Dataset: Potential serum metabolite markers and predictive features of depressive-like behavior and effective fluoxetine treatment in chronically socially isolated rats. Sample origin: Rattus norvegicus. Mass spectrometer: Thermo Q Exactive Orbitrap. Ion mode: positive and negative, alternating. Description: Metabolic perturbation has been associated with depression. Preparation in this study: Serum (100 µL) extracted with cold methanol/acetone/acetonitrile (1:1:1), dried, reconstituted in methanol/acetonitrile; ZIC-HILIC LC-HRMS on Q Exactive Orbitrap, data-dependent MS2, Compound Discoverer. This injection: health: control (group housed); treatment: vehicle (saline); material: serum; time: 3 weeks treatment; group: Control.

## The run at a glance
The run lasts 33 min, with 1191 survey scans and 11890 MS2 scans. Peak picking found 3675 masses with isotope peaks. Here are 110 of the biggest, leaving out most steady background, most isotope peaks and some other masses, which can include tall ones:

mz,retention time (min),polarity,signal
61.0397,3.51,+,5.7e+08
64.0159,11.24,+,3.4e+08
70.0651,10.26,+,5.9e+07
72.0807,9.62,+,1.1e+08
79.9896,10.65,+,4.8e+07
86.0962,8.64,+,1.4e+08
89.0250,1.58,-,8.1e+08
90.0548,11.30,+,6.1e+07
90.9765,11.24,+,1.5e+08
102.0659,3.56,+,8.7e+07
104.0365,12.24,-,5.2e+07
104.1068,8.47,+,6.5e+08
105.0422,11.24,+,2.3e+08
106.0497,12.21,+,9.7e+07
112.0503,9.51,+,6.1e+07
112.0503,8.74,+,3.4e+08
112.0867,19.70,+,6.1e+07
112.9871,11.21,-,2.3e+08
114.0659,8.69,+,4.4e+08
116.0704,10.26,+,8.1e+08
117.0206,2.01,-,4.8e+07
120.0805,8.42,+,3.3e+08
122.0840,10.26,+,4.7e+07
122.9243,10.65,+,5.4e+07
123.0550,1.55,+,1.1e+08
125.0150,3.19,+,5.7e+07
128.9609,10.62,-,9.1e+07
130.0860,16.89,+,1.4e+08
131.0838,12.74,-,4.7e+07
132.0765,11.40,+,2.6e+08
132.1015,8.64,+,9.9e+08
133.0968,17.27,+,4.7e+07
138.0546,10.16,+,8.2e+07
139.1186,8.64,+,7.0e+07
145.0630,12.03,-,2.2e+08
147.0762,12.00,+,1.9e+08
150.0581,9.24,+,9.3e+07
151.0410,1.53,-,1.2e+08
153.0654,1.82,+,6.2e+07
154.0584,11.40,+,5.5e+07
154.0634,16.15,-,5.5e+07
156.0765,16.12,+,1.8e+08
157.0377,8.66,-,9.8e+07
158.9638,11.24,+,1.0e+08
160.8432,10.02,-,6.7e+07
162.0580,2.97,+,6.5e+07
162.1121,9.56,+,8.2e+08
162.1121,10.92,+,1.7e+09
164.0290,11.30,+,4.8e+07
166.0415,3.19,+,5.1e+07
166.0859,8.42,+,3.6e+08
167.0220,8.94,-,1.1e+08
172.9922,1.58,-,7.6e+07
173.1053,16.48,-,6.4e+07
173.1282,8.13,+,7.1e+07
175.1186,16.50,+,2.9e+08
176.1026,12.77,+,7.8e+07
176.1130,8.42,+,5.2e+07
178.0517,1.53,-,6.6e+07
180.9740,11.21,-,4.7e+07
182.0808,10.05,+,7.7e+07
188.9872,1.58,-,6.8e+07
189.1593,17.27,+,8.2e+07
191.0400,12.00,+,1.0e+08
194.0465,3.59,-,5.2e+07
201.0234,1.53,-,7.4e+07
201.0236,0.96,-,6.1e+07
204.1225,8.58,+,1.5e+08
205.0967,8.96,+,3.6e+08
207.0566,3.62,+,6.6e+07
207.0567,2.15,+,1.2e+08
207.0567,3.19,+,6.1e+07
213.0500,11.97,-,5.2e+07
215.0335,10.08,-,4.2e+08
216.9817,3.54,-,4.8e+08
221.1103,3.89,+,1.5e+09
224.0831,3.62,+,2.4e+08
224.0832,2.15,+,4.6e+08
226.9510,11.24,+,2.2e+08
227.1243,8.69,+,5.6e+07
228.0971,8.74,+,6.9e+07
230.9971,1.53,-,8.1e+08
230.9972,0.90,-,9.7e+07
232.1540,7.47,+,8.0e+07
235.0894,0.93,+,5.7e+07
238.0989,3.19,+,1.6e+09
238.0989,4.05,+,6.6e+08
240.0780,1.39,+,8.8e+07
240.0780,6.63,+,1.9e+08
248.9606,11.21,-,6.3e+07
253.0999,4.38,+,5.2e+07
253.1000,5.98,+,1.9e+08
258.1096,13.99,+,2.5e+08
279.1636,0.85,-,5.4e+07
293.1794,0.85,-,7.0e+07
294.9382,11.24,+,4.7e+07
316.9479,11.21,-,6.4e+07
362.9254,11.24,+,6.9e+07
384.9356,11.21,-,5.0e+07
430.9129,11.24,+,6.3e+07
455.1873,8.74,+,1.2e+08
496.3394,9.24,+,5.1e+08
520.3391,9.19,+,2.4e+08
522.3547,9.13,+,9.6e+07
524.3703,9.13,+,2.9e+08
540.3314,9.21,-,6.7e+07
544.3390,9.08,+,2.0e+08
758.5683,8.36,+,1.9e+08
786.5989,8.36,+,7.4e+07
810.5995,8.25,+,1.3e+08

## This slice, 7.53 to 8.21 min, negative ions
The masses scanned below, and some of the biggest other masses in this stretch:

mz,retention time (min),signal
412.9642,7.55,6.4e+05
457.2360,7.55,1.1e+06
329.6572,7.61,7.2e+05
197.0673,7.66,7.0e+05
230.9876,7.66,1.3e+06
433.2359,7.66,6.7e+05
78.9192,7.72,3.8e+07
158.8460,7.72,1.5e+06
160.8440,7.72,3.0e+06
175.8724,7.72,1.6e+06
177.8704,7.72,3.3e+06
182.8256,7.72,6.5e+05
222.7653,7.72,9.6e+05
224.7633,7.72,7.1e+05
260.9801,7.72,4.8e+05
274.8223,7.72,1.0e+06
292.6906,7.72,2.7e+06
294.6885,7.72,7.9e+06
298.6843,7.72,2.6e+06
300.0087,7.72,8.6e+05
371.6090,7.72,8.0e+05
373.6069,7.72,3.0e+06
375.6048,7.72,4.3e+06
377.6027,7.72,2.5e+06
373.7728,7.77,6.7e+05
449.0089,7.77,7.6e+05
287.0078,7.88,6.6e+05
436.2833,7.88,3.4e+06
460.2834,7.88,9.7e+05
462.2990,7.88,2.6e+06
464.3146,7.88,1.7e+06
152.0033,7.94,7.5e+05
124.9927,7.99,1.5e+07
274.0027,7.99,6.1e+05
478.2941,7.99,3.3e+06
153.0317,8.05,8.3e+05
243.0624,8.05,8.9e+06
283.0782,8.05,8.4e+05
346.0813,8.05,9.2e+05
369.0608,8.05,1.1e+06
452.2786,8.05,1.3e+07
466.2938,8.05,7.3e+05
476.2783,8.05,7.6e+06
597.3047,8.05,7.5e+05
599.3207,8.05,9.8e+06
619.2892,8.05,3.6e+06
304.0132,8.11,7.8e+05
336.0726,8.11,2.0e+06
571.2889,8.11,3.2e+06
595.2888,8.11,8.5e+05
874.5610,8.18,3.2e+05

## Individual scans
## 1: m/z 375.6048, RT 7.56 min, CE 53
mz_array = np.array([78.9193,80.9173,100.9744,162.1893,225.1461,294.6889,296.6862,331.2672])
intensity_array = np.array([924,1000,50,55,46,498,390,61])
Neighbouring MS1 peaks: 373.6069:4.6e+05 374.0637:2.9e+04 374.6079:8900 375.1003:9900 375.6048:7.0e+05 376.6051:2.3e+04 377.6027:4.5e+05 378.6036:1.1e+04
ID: Likely inorganic or metal-containing ion. Confidence 0.80.

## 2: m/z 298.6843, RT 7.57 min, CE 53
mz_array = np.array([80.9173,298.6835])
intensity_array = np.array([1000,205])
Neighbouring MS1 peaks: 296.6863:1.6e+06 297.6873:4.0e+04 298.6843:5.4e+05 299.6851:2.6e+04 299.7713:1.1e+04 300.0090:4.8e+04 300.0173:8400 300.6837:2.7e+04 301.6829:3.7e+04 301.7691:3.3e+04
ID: Likely inorganic or metal-containing ion. Confidence 0.65.

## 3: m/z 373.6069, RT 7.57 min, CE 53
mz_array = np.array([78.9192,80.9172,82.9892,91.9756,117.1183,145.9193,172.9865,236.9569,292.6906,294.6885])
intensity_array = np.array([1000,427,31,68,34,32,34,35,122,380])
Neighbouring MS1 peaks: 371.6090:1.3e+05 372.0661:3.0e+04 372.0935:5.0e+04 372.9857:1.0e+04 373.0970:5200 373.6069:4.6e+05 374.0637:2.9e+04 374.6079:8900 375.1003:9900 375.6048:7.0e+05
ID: Likely inorganic or metal-containing ion. Confidence 0.80.

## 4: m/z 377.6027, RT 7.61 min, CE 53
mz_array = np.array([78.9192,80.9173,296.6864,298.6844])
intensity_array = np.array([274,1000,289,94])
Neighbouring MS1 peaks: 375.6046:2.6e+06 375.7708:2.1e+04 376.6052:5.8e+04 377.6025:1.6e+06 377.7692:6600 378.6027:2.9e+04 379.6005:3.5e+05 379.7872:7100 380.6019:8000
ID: Likely inorganic or metal-containing ion. Confidence 0.80.

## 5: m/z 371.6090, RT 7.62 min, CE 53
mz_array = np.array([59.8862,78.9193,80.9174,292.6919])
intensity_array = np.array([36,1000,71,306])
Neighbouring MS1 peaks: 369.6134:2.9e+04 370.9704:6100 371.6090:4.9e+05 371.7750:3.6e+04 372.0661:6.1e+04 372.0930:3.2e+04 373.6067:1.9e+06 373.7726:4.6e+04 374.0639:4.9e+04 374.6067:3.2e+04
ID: Likely inorganic or metal-containing ion. Confidence 0.80.

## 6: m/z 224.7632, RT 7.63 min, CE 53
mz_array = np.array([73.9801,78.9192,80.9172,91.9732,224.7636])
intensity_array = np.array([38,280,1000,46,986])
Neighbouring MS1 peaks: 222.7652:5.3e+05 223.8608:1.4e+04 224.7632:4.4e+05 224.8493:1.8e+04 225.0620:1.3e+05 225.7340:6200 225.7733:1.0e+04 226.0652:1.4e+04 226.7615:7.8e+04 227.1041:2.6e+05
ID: Likely inorganic or metal-containing ion. This scan alone may not settle the call. Confidence 0.75.

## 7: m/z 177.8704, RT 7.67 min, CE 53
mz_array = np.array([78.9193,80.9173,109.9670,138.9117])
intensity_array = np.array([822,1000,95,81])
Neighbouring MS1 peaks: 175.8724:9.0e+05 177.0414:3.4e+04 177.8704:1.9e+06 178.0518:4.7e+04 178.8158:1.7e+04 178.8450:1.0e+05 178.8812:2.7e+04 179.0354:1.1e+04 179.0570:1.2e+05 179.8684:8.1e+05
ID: Likely inorganic or metal-containing ion. Confidence 0.65.

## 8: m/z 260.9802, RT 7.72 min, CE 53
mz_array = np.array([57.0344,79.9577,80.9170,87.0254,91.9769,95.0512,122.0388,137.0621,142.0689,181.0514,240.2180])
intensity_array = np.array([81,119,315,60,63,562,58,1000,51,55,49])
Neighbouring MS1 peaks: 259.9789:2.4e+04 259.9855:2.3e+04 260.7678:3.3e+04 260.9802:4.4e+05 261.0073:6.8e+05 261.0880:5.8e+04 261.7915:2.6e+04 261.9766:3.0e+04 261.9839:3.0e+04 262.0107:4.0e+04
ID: Losses from the precursor: C6H12O6 to 80.9170. The spectrum may be mixed.

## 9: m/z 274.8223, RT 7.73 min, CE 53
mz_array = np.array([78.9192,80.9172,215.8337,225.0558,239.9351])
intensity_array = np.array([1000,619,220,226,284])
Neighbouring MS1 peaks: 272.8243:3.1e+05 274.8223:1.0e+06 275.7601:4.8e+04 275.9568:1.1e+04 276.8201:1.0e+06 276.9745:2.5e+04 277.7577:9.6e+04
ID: Likely inorganic or metal-containing ion. This scan alone may not settle the call. Confidence 0.78.

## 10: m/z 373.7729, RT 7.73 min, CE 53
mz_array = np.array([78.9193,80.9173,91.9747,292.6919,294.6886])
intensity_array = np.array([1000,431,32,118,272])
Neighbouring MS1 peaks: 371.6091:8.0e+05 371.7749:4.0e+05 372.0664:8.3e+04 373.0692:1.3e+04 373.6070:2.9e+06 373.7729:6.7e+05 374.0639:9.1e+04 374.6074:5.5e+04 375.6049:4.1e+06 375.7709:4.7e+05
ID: Likely inorganic or metal-containing ion. Confidence 0.80. The spectrum may be mixed.

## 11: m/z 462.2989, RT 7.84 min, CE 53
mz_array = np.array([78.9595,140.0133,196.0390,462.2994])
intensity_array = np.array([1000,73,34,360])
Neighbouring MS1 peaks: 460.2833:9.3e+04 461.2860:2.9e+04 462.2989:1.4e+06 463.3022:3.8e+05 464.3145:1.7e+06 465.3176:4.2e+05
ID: C23H45NO6P-; most likely C23H46NO6P as [M-H]-. No structure assigned. Confidence 0.97. Class: Glycerophospholipids.
Annotated peaks:
  462.2994 = precursor
  78.9595 = O3P-

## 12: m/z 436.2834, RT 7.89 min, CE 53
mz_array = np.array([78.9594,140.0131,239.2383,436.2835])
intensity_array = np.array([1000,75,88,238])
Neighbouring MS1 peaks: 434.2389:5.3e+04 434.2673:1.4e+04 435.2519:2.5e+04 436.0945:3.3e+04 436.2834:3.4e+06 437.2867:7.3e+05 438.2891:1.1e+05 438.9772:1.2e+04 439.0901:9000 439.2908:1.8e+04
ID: C21H43NO6P-; most likely C21H44NO6P as [M-H]-. No structure assigned. Confidence 1.00.
Annotated peaks:
  436.2835 = precursor
  239.2383 = C16H31O- loss of C5H12NO5P
  140.0131 = C2H7NO4P-
  78.9594 = O3P-

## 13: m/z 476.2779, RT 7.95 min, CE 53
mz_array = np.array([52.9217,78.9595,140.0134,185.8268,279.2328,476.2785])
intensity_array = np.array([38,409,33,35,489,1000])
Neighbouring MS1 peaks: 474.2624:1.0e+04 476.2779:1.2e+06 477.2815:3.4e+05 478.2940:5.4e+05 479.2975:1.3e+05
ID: Lipid: LPE 18:2 (C23H44NO7P, [M-H]-).
Annotated peaks:
  476.2785 = precursor
  279.2328 = C18H31O2- loss of C5H12NO5P
  78.9595 = O3P-

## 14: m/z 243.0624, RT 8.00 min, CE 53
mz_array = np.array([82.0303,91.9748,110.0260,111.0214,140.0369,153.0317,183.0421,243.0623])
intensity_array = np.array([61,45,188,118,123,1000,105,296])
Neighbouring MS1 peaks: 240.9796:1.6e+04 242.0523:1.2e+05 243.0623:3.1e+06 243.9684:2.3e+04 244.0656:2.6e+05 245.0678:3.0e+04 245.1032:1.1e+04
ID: The ion is C9H11N2O6-. Confidence 1.00. Class: Nucleoside and nucleotide analogues.
Annotated peaks:
  243.0623 = precursor
  183.0421 = C7H7N2O4- loss of C2H4O2
  153.0317 = C6H5N2O3- loss of C3H6O3
  110.0260 = C5H4NO2- loss of C4H7NO4
  82.0303 = C4H4NO- loss of C5H7NO5

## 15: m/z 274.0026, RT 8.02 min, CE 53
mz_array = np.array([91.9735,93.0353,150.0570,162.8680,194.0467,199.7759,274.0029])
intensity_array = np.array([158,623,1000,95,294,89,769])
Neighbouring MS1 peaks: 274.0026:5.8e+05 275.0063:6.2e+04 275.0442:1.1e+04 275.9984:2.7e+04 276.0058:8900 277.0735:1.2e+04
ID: C9H8NO7S-; most likely C9H9NO7S as [M-H]-. No structure assigned. Confidence 0.98. Class: Carboxylic acids and derivatives.
Possible structures for C9H9NO7S [M-H]- (probability):
  4-Hydroxyhippuric acid sulfate, O=C(O)CNC(=O)c1cccc(OS(=O)(=O)O)c1 (0.26)
  none of these (0.74)
Annotated peaks:
  274.0029 = precursor
  194.0467 = C9H8NO4- loss of SO3
  150.0570 = C8H8NO2- loss of CO5S
  93.0353 = C6H5O- loss of C3H3NO6S

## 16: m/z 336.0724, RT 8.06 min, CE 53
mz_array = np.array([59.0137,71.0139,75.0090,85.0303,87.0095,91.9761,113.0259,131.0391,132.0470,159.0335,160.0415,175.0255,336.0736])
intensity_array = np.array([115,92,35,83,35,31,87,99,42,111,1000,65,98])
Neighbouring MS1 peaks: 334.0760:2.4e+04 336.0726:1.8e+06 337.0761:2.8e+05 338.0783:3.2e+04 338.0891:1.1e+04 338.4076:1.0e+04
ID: C15H14NO8-; most likely C15H15NO8 as [M-H]-. No structure assigned. Confidence 0.95.
Annotated peaks:
  336.0736 = precursor
  175.0255 = C6H7O6- loss of C9H7NO2
  160.0415 = C9H6NO2- loss of C6H8O6
  159.0335 = C9H5NO2-•
  85.0303 = C4H5O2-
  71.0139 = C3H3O2-
  59.0137 = C2H3O2-

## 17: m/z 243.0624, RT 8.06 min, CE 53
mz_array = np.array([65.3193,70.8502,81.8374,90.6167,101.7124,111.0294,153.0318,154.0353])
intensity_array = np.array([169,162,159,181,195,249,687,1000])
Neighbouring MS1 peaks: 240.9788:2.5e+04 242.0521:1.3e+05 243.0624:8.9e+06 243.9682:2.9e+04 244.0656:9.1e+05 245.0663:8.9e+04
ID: Likely Pseudouridine, O=c1[nH]cc(C2OC(CO)C(O)C2O)c(=O)[nH]1 (C9H12N2O6, [M-H]-). Confidence 0.72.
Possible structures for C9H12N2O6 [M-H]- (probability):
  Pseudouridine, O=c1[nH]cc(C2OC(CO)C(O)C2O)c(=O)[nH]1 (0.72)
  5-(3,4,5-trihydroxyoxan-2-yl)-1H-pyrimidine-2,4-dione, O=c1[nH]cc(C2OCC(O)C(O)C2O)c(=O)[nH]1 (0.05)
  O=C1C=NC(C2OC(CO)C(O)C2O)C(=O)N1 (0.04)
  O=c1[nH]cc(C2(O)CC(O)C(CO)O2)c(=O)[nH]1 (0.03)
  none of these (0.16)
Annotated peaks:
  154.0353 = C3H8NO6- loss of C6H3N
  153.0318 = C6H5N2O3- loss of C3H6O3
  111.0294 = C2H7O5- loss of C7H4N2O

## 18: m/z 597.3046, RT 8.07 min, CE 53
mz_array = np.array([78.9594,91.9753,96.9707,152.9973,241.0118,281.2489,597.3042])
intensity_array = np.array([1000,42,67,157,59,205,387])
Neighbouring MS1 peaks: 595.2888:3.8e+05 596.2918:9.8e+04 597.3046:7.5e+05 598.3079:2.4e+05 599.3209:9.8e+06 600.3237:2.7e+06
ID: Level 3: LPI 18:1 | C27H51O12P | [M-H]-.
Annotated peaks:
  597.3042 = precursor
  281.2489 = C18H33O2-
  241.0118 = C6H10O8P-
  152.9973 = C3H6O5P-
  96.9707 = H2O4P-
  78.9594 = O3P-

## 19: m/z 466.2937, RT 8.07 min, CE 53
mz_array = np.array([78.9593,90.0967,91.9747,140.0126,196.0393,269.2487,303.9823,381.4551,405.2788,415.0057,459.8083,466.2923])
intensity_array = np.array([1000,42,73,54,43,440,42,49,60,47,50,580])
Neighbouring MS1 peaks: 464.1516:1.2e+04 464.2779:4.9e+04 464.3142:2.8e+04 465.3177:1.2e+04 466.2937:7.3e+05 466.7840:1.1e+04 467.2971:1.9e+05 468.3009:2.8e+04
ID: Fragments are those of a lysophosphatidylethanolamine. Mass fits LPE 17:0, C22H46NO7P, as [M-H]-.
Annotated peaks:
  466.2923 = precursor
  405.2788 = C21H42O5P- loss of CH3NO2
  269.2487 = C17H33O2- loss of C5H12NO5P
  196.0393 = C5H11NO5P-
  140.0126 = C2H7NO4P-
  78.9593 = O3P-

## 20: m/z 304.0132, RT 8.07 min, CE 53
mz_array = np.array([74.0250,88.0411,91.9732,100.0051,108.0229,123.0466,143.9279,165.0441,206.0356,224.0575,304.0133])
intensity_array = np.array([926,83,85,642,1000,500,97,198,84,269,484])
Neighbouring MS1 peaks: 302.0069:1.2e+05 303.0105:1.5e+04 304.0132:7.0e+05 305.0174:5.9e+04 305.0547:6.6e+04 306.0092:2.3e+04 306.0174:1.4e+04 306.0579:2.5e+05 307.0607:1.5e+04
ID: C10H10NO8S-; most likely C10H11NO8S as [M-H]-. No structure assigned. Confidence 0.99.
Possible structures for C10H11NO8S [M-H]- (probability):
  COc1cc(C(=O)NCC(=O)O)ccc1OS(=O)(=O)O (in silico) (0.20)
  none of these (0.80)
Annotated peaks:
  304.0133 = precursor
  224.0575 = C10H10NO5- loss of SO3
  165.0441 = C8H7NO3-•
  108.0229 = C6H4O2-•
  100.0051 = C3H2NO3-
  88.0411 = C3H6NO2-
  74.0250 = C2H4NO2-

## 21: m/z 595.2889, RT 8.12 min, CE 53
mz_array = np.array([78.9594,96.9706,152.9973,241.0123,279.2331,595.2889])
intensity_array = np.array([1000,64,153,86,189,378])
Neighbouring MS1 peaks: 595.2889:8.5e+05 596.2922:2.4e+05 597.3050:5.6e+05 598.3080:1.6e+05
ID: lysophosphatidylinositol; LPI 18:2; C27H49O12P; [M-H]-.
Annotated peaks:
  595.2889 = precursor
  279.2331 = C18H31O2-
  241.0123 = C6H10O8P-
  152.9973 = C3H6O5P-
  96.9706 = H2O4P-
  78.9594 = O3P-

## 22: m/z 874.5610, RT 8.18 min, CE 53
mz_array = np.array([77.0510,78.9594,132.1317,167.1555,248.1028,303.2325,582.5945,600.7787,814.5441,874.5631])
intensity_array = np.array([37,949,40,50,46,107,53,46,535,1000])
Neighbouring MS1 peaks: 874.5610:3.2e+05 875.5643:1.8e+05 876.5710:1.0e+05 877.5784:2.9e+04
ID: Losses from the precursor: C2H4O2 to 814.5441.

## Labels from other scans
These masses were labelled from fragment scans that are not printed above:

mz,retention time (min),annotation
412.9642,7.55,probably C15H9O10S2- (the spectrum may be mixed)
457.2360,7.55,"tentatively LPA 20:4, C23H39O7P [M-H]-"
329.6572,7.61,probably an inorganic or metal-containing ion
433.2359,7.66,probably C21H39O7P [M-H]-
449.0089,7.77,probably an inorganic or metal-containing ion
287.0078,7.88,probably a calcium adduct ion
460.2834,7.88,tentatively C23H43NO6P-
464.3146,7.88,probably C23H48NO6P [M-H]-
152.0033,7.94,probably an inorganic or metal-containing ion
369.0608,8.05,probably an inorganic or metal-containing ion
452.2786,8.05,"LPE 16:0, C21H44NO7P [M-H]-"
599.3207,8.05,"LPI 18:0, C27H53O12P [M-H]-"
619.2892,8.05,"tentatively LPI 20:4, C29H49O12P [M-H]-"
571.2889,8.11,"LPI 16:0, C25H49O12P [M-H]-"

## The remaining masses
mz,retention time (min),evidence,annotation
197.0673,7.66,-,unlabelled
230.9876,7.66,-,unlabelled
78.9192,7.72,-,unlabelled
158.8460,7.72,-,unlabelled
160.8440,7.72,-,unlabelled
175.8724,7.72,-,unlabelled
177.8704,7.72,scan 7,probably an inorganic or metal-containing ion
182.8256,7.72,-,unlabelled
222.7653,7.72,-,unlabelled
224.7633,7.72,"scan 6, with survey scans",probably an isotope peak of 222.7653
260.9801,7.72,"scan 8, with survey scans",probably an isotope peak of 258.9821
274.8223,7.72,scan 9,probably an inorganic or metal-containing ion
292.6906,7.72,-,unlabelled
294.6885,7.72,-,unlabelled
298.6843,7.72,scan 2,probably an inorganic or metal-containing ion
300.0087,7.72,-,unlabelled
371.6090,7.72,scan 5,probably an inorganic or metal-containing ion
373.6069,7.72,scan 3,probably an inorganic or metal-containing ion
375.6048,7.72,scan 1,probably an inorganic or metal-containing ion
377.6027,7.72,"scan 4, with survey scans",probably an isotope peak of 375.6048
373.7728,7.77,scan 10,probably an inorganic or metal-containing ion
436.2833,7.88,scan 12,probably C21H44NO6P [M-H]-
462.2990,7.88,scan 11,probably C23H46NO6P [M-H]-
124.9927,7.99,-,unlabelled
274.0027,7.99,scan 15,probably C9H9NO7S [M-H]-
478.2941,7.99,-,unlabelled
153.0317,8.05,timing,probably an in-source fragment of the molecule that gives 243.0624 (likely Pseudouridine)
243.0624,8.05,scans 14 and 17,"likely Pseudouridine, C9H12N2O6 [M-H]-"
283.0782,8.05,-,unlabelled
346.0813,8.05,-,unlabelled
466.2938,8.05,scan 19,"LPE 17:0, C22H46NO7P [M-H]-"
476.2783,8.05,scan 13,"LPE 18:2, C23H44NO7P [M-H]-"
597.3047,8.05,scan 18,"LPI 18:1, C27H51O12P [M-H]-"
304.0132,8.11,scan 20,probably C10H11NO8S [M-H]-
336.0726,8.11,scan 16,probably C15H15NO8 [M-H]-
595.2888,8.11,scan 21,"LPI 18:2, C27H49O12P [M-H]-"
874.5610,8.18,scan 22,unlabelled

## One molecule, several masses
- At 8.05 min, 2 masses probably come from one molecule, likely Pseudouridine (C9H12N2O6): 243.0624 [M-H]- and 153.0317 fragment.